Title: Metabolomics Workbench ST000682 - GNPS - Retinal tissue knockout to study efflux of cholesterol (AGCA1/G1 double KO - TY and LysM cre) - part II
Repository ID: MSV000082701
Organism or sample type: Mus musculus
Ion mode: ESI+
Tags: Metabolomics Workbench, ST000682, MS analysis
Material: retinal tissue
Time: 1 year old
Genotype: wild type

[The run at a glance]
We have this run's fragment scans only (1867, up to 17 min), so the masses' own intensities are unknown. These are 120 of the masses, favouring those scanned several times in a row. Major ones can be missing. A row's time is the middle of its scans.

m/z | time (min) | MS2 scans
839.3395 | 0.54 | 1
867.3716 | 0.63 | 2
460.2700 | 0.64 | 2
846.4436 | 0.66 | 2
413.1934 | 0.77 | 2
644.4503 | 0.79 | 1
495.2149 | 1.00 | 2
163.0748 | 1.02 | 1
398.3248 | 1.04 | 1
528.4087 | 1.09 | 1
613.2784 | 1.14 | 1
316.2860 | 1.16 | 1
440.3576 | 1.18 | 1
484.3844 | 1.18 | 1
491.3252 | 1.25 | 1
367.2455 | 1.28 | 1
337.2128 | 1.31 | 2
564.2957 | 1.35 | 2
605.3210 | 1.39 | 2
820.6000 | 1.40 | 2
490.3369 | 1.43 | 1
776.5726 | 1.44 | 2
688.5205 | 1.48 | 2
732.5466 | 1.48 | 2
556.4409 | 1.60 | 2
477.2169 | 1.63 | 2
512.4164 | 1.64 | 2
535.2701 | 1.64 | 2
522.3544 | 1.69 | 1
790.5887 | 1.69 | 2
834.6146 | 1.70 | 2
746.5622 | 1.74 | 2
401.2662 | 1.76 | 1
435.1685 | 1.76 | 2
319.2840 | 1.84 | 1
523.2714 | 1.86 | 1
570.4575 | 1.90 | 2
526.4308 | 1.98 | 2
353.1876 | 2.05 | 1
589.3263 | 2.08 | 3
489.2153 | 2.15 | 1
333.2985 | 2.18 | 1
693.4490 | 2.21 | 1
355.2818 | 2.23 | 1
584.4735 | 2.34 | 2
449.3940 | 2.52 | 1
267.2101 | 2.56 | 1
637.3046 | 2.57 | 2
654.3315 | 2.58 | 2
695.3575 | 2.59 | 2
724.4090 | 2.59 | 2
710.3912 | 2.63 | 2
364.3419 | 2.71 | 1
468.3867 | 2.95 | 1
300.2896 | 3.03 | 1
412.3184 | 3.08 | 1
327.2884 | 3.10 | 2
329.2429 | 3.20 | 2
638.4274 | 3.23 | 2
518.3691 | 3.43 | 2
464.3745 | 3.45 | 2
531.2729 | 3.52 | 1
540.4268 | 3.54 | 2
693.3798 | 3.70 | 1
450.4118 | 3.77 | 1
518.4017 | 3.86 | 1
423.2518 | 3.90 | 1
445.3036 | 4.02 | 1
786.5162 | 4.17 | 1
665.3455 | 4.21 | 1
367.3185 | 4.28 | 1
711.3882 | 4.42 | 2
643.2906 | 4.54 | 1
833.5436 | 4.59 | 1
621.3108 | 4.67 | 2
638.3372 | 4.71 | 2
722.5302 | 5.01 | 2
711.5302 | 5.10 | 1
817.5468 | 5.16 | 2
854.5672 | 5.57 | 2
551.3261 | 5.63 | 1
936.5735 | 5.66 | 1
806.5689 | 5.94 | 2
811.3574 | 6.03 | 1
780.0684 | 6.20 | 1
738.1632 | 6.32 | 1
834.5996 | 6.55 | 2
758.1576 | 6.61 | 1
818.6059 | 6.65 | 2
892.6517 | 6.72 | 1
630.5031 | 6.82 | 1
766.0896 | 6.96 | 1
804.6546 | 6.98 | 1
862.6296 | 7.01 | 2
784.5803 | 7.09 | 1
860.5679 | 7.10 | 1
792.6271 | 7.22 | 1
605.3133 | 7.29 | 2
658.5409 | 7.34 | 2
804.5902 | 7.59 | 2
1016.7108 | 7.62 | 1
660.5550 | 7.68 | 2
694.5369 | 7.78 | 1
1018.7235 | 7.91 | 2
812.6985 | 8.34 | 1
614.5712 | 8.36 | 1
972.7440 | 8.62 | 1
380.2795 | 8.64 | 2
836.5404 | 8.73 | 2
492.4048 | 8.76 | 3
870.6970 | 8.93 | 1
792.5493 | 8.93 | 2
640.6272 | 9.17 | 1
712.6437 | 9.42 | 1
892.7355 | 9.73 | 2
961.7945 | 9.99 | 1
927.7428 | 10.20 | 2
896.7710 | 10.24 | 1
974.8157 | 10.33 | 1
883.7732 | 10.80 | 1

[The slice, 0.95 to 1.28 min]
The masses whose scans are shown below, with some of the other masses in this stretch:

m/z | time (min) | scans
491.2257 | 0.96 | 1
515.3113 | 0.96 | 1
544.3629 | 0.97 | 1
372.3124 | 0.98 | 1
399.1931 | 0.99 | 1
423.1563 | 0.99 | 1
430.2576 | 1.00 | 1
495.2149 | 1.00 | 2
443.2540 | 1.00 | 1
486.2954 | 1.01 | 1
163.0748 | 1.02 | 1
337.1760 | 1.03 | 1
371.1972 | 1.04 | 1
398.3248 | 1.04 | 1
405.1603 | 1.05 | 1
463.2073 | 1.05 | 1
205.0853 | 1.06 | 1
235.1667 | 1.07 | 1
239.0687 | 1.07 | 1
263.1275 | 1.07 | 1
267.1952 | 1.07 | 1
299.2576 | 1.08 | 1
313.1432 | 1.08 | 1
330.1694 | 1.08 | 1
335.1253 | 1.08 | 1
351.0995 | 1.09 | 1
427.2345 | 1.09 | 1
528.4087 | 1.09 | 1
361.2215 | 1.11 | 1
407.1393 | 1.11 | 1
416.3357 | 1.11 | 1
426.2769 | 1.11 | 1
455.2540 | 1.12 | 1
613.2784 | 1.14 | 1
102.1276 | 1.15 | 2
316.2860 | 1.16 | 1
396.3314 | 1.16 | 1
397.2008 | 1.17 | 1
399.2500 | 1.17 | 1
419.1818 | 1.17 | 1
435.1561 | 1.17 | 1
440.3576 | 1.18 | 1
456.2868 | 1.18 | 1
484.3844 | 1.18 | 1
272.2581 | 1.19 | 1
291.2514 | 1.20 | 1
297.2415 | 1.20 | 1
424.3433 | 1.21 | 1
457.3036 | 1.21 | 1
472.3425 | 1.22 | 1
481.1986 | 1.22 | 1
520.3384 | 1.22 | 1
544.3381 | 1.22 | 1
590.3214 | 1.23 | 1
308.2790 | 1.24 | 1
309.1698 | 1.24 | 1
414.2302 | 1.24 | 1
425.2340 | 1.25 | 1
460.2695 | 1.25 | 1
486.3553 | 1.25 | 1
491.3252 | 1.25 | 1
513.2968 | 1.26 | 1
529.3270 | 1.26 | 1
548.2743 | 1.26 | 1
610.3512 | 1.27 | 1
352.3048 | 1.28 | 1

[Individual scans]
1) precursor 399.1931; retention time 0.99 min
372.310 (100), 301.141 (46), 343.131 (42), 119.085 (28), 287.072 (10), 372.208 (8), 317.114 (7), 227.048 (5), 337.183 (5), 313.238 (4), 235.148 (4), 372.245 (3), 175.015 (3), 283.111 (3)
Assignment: Losses from the precursor: C4H8 to 343.131. By mass alone: 119.085 C9H11+. Formula: undetermined. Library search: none.

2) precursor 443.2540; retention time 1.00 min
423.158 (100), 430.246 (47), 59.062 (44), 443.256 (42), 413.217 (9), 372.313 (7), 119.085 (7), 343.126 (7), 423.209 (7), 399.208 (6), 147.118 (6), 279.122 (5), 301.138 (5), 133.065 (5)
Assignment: By mass alone: 147.118 C11H15+, 119.085 C9H11+. Formula: undetermined. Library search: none.

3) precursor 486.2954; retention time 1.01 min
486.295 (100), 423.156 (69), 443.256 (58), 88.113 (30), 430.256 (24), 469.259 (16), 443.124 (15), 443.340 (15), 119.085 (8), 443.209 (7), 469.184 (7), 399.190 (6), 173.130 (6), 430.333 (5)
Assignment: By mass alone: 119.085 C9H11+. Formula: undetermined. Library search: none.

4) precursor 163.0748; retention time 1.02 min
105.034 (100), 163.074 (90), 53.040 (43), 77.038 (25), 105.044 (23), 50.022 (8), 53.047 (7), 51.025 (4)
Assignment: The ion is C10H11O2+. This scan alone may not settle the call. Estimated probability 0.97.
Candidates for C10H10O2 [M+H]+, with the chance of each: Allyl benzoate, C=CCOC(=O)c1ccccc1 (15%); 2-(oxiran-2-yl)-1-phenylethanone, O=C(CC1CO1)c1ccccc1 (6%); something else (79%)
Annotated peaks: 77.038 C6H5+ (C4H6O2 lost); 105.034 C7H5O+ (C3H6O lost); 163.074 C10H11O2+ (precursor)

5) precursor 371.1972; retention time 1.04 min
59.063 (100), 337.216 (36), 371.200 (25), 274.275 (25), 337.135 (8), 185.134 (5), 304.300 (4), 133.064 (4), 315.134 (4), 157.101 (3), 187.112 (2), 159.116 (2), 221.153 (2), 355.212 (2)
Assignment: Tentative composition C21H27N2O4+. This ion alone may not settle the call. Much of the strong signal is not assigned to this ion.

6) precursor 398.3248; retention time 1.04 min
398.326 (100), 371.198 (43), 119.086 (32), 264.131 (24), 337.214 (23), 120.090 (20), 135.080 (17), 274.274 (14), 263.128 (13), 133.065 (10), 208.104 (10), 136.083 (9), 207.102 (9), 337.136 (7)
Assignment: By mass alone: 119.086 C9H11+. Formula: undetermined. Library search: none.

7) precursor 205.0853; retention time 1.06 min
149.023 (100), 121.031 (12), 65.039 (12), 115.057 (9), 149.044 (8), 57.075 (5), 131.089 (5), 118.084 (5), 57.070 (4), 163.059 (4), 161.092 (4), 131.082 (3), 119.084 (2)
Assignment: The ion is C12H13O3+. This scan alone may not settle the call. Estimated probability 0.97.
Annotated peaks: 57.070 C4H9+; 65.039 C5H5+; 149.023 C8H5O3+ (C4H8 lost)

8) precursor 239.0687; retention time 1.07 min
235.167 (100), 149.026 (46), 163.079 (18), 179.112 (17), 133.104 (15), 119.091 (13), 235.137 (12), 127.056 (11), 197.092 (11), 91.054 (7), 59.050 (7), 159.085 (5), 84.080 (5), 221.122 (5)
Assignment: Tentative composition C15H11O3+. This spectrum alone may not be enough to confirm it. Much of the strong signal is not assigned to this ion.

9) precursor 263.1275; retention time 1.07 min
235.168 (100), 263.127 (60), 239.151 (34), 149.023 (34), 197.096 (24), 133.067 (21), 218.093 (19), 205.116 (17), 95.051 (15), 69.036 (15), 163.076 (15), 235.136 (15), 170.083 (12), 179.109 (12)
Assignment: Tentative composition C15H19O4+.

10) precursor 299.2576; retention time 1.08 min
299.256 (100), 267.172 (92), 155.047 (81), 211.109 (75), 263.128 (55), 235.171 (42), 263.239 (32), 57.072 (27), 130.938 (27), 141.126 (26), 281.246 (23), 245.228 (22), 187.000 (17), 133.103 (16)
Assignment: Formula: undetermined. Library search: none.

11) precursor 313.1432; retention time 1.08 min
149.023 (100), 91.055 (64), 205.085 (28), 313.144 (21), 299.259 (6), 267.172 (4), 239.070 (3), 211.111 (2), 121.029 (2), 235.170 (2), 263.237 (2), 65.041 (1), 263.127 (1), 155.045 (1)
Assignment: Likely Benzyl butyl phthalate, CCCCOC(=O)c1ccccc1C(=O)OCc1ccccc1 or a close isomer (C19H20O4, [M+H]+). Estimated probability 0.81. Likely class: Benzene and substituted derivatives.
Candidates for C19H20O4 [M+H]+, with the chance of each: Benzyl butyl phthalate, CCCCOC(=O)c1ccccc1C(=O)OCc1ccccc1 (45%); something else (55%)
Annotated peaks: 149.023 C8H5O3+; 205.085 C12H13O3+; 313.144 C19H21O4+ (precursor)

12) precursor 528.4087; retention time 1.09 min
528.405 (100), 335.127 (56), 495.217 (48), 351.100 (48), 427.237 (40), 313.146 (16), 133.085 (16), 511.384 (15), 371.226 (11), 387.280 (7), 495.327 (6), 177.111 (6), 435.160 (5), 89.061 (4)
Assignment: Losses from the precursor: NH3 to 511.384. Formula: undetermined. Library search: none.

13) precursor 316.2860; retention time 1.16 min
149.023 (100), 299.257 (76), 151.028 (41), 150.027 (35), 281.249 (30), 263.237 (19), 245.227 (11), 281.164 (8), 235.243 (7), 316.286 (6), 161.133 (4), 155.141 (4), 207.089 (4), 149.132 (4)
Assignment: Likely formula C18H34O3 ([M+NH4]+, ion C18H38NO3+).

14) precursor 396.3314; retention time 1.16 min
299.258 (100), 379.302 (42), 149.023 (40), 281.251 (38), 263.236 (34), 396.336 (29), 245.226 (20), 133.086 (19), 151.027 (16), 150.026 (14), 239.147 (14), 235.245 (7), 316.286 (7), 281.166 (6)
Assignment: Tentative composition C20H46NO6+. This spectrum alone may not be enough to confirm it.

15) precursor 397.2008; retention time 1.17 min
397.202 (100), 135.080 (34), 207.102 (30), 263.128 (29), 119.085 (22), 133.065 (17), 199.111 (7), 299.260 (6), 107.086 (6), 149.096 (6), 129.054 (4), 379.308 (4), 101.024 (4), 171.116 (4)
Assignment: Tentative composition C24H29O5+. Estimated probability 0.58.
Candidates for C24H30O6 [M+H-H2O]+, with the chance of each: Dimethyldibenzylidene sorbitol, Cc1ccc(C2OC3COC(c4ccc(C)c(C)c4)OC3C(C(O)CO)O2)cc1C (10%); Cc1cc(C)cc(C2OC3COC(c4cc(C)cc(C)c4)OC3C(C(O)CO)O2)c1 (3%); something else (87%)
Annotated peaks: 101.024 C4H5O3+; 107.086 C8H11+; 119.085 C9H11+; 129.054 C6H9O3+; 133.065 C9H9O+; 135.080 C9H11O+; 149.096 C10H13O+; 171.116 C13H15+; 199.111 C14H15O+; 207.102 C12H15O3+; 263.128 C15H19O4+; 397.202 C24H29O5+ (precursor)

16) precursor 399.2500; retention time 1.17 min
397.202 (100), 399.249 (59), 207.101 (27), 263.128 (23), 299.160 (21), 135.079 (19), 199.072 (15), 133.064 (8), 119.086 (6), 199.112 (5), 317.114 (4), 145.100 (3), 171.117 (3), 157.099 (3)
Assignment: Tentative composition C18H40O7P+. This scan alone may not settle the call.

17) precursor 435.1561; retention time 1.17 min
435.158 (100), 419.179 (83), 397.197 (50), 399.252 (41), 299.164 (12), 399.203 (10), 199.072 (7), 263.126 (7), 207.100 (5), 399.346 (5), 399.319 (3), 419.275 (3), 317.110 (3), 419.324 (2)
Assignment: Tentative composition C24H28KO5+. This ion alone may not settle the call. Much of the strong signal is not assigned to this ion.

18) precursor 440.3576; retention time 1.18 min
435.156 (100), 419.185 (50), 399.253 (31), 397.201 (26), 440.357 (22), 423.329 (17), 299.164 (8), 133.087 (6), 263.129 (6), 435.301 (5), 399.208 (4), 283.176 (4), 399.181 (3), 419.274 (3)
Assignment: Tentative composition C22H50NO7+. This scan alone may not settle the call. Much of the strong signal is not assigned to this ion.

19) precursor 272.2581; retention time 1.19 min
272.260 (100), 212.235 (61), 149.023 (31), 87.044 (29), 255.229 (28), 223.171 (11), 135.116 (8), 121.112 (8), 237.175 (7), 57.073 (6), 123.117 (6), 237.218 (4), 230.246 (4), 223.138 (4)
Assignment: The ion is C16H34NO2+. This scan alone may not settle the call.

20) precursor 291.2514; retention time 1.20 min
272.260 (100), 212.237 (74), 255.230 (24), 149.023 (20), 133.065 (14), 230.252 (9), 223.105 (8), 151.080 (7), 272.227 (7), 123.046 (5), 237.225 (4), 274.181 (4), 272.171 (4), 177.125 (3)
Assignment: Tentative composition C16H35O4+. Possibly formed in the source. Much of the strong signal is not assigned to this ion.

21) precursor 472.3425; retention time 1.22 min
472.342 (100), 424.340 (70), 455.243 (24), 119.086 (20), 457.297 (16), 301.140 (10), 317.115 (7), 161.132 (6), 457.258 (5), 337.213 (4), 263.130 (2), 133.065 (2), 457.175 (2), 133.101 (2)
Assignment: Losses from the precursor: CH4S to 424.340. By mass alone: 161.132 C12H17+, 119.086 C9H11+. Formula: undetermined. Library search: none.

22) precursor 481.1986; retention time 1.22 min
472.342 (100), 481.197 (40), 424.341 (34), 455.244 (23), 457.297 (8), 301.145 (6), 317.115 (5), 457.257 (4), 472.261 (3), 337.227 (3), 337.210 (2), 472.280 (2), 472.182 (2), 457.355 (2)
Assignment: Tentative composition C26H34KO6+. This ion alone may not settle the call. Much of the strong signal is not assigned to this ion.

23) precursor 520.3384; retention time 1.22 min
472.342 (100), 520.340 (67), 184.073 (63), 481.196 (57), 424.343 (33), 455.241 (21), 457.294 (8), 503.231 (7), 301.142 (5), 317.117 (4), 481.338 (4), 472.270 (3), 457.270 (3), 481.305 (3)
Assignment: Likely formula C26H50NO7P ([M+H]+, ion C26H51NO7P+).

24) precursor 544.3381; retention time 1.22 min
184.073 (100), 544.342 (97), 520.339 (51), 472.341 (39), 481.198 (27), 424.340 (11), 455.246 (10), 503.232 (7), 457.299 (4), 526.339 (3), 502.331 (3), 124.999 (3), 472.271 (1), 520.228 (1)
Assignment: Likely formula C28H50NO7P ([M+H]+, ion C28H51NO7P+). Estimated probability 0.72.
Annotated peaks: 184.073 C5H15NO4P+; 424.340 C25H46NO4+; 455.246 C23H38NO6P+•; 544.342 C28H51NO7P+ (precursor)

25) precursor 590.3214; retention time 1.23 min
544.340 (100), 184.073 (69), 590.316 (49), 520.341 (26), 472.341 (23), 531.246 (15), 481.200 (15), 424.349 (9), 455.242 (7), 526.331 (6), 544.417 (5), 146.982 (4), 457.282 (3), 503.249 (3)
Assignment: Tentative composition C30H50NNaO7P+.

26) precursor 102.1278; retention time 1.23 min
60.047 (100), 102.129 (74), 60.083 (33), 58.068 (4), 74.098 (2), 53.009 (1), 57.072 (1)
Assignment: Tentative composition C6H16N+. Much of the strong signal is not assigned to this ion.

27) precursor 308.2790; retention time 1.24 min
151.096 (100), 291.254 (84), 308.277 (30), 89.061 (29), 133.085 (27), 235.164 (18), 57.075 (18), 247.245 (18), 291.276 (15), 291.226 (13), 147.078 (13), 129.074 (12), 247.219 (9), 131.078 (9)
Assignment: Tentative composition C16H38NO4+. This spectrum alone may not be enough to confirm it. Estimated probability 0.54.
Candidates for C16H34O4 [M+NH4]+, with the chance of each: 2-[2-(2-decoxyethoxy)ethoxy]ethanol, CCCCCCCCCCOCCOCCOCCO (18%); 2-[2-(2-decan-2-yloxyethoxy)ethoxy]ethanol, CCCCCCCCC(C)OCCOCCOCCO (8%); something else (74%)
Annotated peaks: 151.096 C6H15O4+; 291.254 C16H35O4+ (NH3 lost); 308.277 C16H38NO4+ (precursor)

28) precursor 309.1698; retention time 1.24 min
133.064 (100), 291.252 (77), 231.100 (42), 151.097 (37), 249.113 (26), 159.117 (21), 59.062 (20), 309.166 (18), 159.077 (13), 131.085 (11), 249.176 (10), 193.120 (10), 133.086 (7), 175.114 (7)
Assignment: By mass alone: 159.117 C12H15+, 131.085 C10H11+. Formula: undetermined. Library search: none.

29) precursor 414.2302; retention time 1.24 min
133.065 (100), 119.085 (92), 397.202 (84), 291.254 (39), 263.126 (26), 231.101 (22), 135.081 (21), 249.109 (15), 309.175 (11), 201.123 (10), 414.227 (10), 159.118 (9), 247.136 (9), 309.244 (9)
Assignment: Likely formula C24H28O5 ([M+NH4]+, ion C24H32NO5+). Estimated probability 0.80.
Annotated peaks: 119.085 C9H11+; 133.065 C9H9O+; 135.081 C9H11O+; 159.118 C12H15+; 231.101 C14H15O3+; 397.202 C24H29O5+ (NH3 lost); 414.227 C24H32NO5+ (precursor)

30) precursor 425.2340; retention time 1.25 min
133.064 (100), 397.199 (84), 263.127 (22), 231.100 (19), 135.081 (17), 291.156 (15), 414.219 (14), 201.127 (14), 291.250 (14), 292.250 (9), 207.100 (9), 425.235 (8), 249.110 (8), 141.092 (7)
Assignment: By mass alone: 135.081 C9H11O+. Formula: undetermined. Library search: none.

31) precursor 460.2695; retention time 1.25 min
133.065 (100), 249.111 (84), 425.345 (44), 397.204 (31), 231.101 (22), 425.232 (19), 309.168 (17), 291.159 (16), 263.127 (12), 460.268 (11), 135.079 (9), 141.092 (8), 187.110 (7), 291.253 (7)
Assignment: Likely formula C26H34O6 ([M+NH4]+, ion C26H38NO6+). Estimated probability 0.78.
Annotated peaks: 133.065 C9H9O+; 141.092 C8H13O2+; 231.101 C14H15O3+; 249.111 C14H17O4+; 263.127 C15H19O4+; 291.159 C17H23O4+; 397.204 C24H29O5+; 425.232 C26H33O5+ (H2O + NH3 lost); 460.268 C26H38NO6+ (precursor)

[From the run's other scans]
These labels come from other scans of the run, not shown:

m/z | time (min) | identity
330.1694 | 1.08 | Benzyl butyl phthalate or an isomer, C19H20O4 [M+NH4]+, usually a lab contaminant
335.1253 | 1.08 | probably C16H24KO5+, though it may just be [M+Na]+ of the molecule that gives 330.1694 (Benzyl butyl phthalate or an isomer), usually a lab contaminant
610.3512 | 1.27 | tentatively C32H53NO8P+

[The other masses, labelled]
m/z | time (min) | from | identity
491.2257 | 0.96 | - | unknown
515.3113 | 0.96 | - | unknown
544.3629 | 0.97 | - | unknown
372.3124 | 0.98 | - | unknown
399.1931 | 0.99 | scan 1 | unknown
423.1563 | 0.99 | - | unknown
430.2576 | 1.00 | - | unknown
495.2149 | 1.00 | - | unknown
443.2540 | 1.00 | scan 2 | unknown
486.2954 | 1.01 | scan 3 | unknown
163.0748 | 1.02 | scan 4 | probably C10H11O2+
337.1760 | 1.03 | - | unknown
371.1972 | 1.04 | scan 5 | tentatively C21H27N2O4+ (the spectrum may be mixed)
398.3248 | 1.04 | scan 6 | unknown
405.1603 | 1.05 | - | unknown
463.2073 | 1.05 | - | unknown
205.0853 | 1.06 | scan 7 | probably C12H13O3+
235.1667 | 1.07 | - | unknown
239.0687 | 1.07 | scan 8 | tentatively C15H11O3+ (the spectrum may be mixed)
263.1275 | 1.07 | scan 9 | tentatively C15H19O4+
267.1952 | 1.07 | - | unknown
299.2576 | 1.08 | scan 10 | unknown
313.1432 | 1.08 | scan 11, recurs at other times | likely Benzyl butyl phthalate or an isomer, C19H20O4 [M+H]+, usually a lab contaminant (perhaps background, or a peak's tail)
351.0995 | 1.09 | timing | probably [M+K]+ of the molecule that gives 330.1694 (Benzyl butyl phthalate or an isomer), usually a lab contaminant
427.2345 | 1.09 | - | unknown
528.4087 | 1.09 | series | probably an ethoxylated polymer, in a series 44.026 Da apart in neutral mass
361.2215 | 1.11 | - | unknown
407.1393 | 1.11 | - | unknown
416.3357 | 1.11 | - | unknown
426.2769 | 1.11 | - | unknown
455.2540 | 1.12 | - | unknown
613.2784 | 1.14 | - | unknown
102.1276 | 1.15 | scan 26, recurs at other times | tentatively C6H16N+ (the spectrum may be mixed) (perhaps background, or a peak's tail)
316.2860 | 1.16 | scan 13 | probably C18H34O3 [M+NH4]+
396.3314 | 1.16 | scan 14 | tentatively C20H46NO6+, in a PEG-type series, so probably a contaminant
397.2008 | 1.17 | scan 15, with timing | probably [M+H]+ of the molecule that gives 414.2302 (C24H28O5)
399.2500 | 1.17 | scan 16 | tentatively C18H40O7P+
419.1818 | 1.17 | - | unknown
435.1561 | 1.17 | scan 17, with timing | probably [M+K]+ of the molecule that gives 414.2302 (C24H28O5)
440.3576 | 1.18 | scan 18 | tentatively C22H50NO7+ (the spectrum may be mixed), in a PEG-type series, so probably a contaminant
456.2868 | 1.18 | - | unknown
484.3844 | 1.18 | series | probably an ethoxylated polymer, in a series 44.026 Da apart in neutral mass
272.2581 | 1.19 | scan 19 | probably C16H34NO2+
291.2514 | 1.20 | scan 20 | tentatively C16H35O4+ (the spectrum may be mixed)
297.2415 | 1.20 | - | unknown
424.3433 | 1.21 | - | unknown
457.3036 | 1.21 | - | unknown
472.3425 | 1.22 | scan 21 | unknown
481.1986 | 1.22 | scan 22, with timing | probably [M+K]+ of the molecule that gives 460.2695 (C26H34O6)
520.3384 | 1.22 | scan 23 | probably C26H50NO7P [M+H]+
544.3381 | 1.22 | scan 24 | probably C28H50NO7P [M+H]+
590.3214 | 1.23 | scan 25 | tentatively C30H50NNaO7P+
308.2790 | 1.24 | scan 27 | tentatively C16H38NO4+, in a PEG-type series, so probably a contaminant
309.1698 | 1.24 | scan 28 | unknown
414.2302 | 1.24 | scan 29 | probably C24H28O5 [M+NH4]+
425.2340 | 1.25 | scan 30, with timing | probably [M+H-H2O]+ of the molecule that gives 460.2695 (C26H34O6)
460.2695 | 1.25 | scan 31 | probably C26H34O6 [M+NH4]+
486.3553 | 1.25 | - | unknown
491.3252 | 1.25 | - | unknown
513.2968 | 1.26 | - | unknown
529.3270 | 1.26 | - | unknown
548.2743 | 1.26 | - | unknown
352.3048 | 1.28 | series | probably an ethoxylated polymer, in a series 44.026 Da apart in neutral mass

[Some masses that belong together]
- At 1.08 min, 2 masses probably come from one molecule, Benzyl butyl phthalate or an isomer (C19H20O4), usually a lab contaminant: 330.1694 [M+NH4]+ and 351.0995 [M+K]+.
- At 1.24 min, 3 masses probably come from one molecule, C24H28O5: 414.2302 [M+NH4]+, 397.2008 [M+H]+ and 435.1561 [M+K]+.
- At 1.25 min, 3 masses probably come from one molecule, C26H34O6: 460.2695 [M+NH4]+, 481.1986 [M+K]+ and 425.2340 [M+H-H2O]+.